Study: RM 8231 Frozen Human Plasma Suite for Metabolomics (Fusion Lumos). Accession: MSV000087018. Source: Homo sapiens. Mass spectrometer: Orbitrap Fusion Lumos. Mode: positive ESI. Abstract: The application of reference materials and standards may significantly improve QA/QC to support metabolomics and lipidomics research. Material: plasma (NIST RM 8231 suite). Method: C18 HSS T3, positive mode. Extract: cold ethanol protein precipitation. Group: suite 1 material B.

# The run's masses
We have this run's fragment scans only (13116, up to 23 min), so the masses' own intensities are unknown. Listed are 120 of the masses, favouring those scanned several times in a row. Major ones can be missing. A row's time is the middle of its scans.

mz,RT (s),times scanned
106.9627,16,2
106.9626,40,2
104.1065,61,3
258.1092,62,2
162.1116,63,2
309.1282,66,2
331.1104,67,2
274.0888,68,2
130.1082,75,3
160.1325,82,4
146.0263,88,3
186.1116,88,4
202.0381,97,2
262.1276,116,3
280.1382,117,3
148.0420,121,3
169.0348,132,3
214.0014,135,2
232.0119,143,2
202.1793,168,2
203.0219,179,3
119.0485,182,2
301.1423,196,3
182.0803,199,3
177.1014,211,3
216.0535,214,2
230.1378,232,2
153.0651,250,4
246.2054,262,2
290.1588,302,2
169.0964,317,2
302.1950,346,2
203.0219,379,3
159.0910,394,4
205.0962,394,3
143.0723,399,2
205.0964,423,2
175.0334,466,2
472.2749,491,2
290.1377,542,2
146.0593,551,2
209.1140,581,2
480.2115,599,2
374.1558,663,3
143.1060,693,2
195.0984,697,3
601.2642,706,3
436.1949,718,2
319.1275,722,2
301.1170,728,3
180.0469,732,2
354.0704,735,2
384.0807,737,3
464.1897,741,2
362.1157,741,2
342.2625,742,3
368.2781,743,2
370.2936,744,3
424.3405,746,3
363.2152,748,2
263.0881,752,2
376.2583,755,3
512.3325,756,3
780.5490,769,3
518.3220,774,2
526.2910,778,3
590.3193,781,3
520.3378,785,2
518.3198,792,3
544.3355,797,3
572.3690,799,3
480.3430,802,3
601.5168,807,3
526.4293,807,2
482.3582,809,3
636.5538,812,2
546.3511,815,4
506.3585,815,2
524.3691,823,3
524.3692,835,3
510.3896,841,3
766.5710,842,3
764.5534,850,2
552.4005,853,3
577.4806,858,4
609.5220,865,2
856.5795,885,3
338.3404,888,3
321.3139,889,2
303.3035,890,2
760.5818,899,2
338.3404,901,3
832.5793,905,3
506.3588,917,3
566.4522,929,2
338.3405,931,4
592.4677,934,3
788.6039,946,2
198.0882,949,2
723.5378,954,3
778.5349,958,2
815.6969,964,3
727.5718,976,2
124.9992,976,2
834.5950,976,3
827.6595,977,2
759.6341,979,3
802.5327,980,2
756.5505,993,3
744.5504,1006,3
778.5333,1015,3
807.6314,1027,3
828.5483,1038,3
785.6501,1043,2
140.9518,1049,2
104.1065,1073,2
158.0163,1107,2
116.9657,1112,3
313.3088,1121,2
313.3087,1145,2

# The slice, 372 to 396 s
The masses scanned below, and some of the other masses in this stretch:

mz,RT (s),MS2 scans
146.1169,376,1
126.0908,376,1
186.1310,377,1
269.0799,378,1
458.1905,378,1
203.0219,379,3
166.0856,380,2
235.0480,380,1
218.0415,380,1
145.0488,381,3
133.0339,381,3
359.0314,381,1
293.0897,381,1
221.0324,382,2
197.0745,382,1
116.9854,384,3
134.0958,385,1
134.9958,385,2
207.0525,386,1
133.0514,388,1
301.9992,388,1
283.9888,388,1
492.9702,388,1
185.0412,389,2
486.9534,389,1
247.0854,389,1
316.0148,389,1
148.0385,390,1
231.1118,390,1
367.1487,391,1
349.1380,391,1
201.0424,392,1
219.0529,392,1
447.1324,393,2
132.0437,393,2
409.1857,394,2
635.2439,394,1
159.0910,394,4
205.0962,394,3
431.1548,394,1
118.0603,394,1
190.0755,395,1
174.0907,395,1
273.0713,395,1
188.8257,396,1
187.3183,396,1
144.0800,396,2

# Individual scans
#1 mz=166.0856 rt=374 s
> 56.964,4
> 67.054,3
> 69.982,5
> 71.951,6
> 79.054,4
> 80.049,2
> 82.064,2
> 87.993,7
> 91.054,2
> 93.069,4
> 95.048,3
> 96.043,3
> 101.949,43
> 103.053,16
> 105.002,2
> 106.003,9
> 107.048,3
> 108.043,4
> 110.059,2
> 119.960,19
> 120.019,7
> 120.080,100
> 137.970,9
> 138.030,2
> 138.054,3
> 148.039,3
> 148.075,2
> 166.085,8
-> [M+H]+ of C9H11NO2; best candidate, uncertain: Phenylalanine, NC(Cc1ccccc1)C(=O)O.
Fragment ions:
- 79.054 C6H7+
- 93.069 C7H9+
- 103.053 C8H7+
- 120.080 C8H10N+
- 166.085 C9H12NO2+ precursor
Candidates for C9H11NO2 [M+H]+, with the chance of each:
- Phenylalanine, NC(Cc1ccccc1)C(=O)O (0.60)
- other (0.40)

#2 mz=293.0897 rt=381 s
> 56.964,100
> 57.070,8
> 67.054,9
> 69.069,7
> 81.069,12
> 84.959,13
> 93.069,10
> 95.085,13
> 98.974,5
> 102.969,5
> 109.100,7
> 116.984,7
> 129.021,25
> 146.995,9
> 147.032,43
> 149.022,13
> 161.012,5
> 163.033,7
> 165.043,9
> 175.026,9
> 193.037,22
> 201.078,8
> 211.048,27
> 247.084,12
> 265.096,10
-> Reads as calcium adduct ion (CaC10H21O7+).

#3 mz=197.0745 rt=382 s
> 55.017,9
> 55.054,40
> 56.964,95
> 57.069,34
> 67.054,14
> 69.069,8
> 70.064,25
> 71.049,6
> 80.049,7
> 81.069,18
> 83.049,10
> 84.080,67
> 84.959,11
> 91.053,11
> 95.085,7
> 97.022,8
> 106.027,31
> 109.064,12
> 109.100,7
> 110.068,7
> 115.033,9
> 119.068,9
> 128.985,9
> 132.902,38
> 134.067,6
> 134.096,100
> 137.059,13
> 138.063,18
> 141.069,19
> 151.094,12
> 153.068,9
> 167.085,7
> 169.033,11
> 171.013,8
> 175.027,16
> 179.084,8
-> Small ions: 134.096 C9H12N+, 109.100 C8H13+, 109.064 C7H9O+, 95.085 C7H11+, 91.053 C7H7+, 84.080 C5H10N+, 83.049 C5H7O+, 81.069 C6H9+, 80.049 C5H6N+, 71.049 C4H7O+, 70.064 C4H8N+, 69.069 C5H9+, 67.054 C5H7+, 57.069 C4H9+, 55.054 C4H7+, 55.017 C3H3O+. Possible markers: 84.080 (lysine or pipecolate immonium), 70.064 (proline immonium).

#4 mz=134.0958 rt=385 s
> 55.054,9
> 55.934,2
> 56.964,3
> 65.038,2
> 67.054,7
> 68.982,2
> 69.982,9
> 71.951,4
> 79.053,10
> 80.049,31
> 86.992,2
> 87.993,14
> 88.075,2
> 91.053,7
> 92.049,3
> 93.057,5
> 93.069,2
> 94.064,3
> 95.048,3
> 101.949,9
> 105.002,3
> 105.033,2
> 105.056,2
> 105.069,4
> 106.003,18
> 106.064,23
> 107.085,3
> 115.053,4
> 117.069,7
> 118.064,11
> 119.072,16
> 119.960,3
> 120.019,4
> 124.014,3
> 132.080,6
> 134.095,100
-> The ion is C9H12N+.
Fragment ions:
- 55.054 C4H7+
- 65.038 C5H5+
- 67.054 C5H7+
- 79.053 C6H7+
- 80.049 C5H6N+
- 91.053 C7H7+
- 92.049 C6H6N+
- 93.057 C6H7N+•
- 93.069 C7H9+
- 94.064 C6H8N+
- 105.069 C8H9+
- 106.064 C7H8N+
- 107.085 C8H11+
- 117.069 C9H9+
- 118.064 C8H8N+
- 119.072 C8H9N+•
- 134.095 C9H12N+ precursor

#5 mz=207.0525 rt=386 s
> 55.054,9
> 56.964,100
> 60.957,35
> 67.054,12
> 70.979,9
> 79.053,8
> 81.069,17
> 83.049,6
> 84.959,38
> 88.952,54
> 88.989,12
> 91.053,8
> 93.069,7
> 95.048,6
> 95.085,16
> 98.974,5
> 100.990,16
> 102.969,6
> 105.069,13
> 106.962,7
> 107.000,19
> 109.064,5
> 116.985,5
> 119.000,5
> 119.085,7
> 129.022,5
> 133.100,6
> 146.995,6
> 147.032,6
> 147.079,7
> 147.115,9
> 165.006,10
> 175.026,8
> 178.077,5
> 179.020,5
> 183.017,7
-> Reads as calcium adduct ion (CaC6H15O5+).

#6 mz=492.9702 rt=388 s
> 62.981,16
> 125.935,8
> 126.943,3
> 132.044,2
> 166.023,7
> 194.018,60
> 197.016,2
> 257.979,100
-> Reads as inorganic or metal-containing ion.

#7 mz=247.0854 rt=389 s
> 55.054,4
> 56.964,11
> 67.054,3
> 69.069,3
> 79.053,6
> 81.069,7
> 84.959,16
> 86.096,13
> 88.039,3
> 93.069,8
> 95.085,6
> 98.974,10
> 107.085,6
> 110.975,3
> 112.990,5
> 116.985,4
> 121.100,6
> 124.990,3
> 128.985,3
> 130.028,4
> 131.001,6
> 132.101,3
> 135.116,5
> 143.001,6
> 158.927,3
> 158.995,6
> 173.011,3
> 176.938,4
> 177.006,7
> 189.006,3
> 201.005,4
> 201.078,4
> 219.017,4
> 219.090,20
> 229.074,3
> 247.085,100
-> Precursor loses H2O to 229.074, CO to 219.090, CH2O2 to 201.078. Small ions: 135.116 C10H15+, 132.101 C6H14NO2+, 107.085 C8H11+, 95.085 C7H11+, 93.069 C7H9+, 88.039 C3H6NO2+, 86.096 C5H12N+, 81.069 C6H9+, 79.053 C6H7+, 69.069 C5H9+, 67.054 C5H7+, 55.054 C4H7+. Possible markers: 86.096 (leucine or isoleucine immonium).

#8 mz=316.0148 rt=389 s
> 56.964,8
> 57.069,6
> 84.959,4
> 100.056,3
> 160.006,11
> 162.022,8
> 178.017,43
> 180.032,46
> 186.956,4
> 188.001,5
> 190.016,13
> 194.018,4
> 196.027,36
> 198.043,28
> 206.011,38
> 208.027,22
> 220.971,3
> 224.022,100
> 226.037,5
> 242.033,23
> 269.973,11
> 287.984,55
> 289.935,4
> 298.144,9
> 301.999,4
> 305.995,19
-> Precursor loses C2H6O to 269.973. Small ions: 57.069 C4H9+.

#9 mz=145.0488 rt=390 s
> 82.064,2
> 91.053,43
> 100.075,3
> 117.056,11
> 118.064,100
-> Ion formula probably C6H9O4+. A better scan would help confirm this. Some main peaks are unassigned, so the spectrum may be mixed.

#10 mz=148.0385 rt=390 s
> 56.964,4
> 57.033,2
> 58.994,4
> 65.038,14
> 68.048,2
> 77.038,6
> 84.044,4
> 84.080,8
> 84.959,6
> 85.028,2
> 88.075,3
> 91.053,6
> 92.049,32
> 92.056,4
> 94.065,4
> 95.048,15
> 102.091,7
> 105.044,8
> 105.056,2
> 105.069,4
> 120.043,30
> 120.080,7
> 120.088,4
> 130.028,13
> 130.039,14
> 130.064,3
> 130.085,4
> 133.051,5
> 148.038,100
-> Ion C8H6NO2+, likely [M+H]+ of C8H5NO2; structure open.

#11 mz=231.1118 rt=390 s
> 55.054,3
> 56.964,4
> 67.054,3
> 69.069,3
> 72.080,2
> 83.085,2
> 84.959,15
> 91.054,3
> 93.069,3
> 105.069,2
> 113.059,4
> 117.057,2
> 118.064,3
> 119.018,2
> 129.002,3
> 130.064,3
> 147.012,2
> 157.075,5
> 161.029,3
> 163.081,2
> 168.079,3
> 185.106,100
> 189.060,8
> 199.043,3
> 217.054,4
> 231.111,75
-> Ion C13H15N2O2+, likely [M+H]+ of C13H14N2O2; structure open.
Fragment ions:
- 113.059 C6H9O2+
- 157.075 C10H9N2+
- 185.106 C12H13N2+
- 231.111 C13H15N2O2+ precursor
Candidates for C13H14N2O2 [M+H]+, with the chance of each:
- O=C(O)C1CCCN1c1c[nH]c2ccccc12 (in silico) (0.06)
- 2-(4-phenylpyrazol-1-yl)butanoic acid, CCC(C(=O)O)n1cc(-c2ccccc2)cn1 (0.04)
- 1-(1H-indol-2-yl)pyrrolidine-2-carboxylic acid, O=C(O)C1CCCN1c1cc2ccccc2[nH]1 (0.03)
- other (0.87)

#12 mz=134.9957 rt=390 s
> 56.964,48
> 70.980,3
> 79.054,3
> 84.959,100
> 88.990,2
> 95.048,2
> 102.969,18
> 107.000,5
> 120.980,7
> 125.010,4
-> Reads as calcium adduct ion (CaC2H7O4+).

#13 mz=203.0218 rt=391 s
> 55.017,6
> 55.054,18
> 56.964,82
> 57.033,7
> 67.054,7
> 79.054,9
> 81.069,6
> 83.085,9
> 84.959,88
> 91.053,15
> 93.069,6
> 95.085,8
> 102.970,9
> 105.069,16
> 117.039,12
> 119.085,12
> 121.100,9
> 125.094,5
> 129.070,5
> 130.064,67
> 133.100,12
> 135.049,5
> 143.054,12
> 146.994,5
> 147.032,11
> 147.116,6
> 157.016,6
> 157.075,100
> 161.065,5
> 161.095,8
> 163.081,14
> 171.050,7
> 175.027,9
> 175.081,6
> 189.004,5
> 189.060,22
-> Reads as calcium adduct ion (CaC6H11O5+). A better scan would help confirm this.

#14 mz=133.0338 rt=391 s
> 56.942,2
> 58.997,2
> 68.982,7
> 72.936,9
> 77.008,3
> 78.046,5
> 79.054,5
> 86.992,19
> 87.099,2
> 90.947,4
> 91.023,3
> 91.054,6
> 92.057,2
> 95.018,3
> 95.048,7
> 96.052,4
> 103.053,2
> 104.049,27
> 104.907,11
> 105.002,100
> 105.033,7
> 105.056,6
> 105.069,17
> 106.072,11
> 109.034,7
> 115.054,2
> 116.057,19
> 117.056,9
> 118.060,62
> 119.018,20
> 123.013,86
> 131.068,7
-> Reads as magnesium adduct ion (MgC3H9O4+).

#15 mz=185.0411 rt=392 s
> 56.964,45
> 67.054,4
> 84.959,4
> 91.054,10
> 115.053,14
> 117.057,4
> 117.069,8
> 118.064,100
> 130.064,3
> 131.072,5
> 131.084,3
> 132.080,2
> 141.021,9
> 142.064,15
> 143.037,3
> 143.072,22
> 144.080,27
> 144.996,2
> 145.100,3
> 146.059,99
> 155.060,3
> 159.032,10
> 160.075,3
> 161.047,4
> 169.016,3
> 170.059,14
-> No confident match or formula.

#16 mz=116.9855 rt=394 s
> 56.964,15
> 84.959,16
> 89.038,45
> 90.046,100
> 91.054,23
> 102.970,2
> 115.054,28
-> Reads as inorganic or metal-containing ion. A better scan would help confirm this.

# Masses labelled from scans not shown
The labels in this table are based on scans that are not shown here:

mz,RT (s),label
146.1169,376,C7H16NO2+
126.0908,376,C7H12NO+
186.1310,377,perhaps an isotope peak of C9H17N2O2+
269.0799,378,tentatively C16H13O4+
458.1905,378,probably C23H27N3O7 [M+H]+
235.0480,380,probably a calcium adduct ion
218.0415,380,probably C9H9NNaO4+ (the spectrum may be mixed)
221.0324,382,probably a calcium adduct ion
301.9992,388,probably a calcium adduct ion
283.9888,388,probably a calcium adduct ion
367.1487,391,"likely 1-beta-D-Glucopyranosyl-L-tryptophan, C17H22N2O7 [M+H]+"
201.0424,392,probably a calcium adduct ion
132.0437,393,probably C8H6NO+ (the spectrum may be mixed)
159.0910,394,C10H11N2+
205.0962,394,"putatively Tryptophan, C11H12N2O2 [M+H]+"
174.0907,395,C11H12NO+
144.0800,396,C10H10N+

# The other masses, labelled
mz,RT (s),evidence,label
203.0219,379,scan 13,probably a calcium adduct ion
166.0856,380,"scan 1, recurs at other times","tentatively Phenylalanine, C9H11NO2 [M+H]+ (perhaps background, or a peak's tail)"
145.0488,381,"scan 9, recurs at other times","tentatively C6H9O4+ (the spectrum may be mixed) (perhaps background, or a peak's tail)"
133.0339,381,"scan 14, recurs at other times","probably a magnesium adduct ion (perhaps background, or a peak's tail)"
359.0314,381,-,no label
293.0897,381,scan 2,probably a calcium adduct ion
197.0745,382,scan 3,no label
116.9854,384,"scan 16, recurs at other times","probably an inorganic or metal-containing ion (perhaps background, or a peak's tail)"
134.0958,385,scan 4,C9H12N+
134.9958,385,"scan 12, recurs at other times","probably a calcium adduct ion (perhaps background, or a peak's tail)"
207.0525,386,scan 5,probably a calcium adduct ion
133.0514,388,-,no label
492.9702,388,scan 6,probably an inorganic or metal-containing ion
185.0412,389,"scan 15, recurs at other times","no label (perhaps background, or a peak's tail)"
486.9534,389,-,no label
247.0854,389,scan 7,no label
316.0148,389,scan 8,no label
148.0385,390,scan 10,probably C8H5NO2 [M+H]+
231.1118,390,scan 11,probably C13H14N2O2 [M+H]+
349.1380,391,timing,probably [M+H-H2O]+ of the molecule that gives 367.1487 (likely 1-beta-D-Glucopyranosyl-L-tryptophan)
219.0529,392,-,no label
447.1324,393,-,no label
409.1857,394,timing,probably [2M+H]+ of the molecule that gives 205.0962 (putatively Tryptophan)
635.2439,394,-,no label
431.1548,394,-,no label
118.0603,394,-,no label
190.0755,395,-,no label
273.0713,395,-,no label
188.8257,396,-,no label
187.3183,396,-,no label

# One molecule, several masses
- At 391 s, 2 masses probably come from one molecule, likely 1-beta-D-Glucopyranosyl-L-tryptophan (C17H22N2O7): 367.1487 [M+H]+ and 349.1380 [M+H-H2O]+.
- At 394 s, 2 masses probably come from one molecule, putatively Tryptophan (C11H12N2O2): 205.0962 [M+H]+ and 409.1857 [2M+H]+.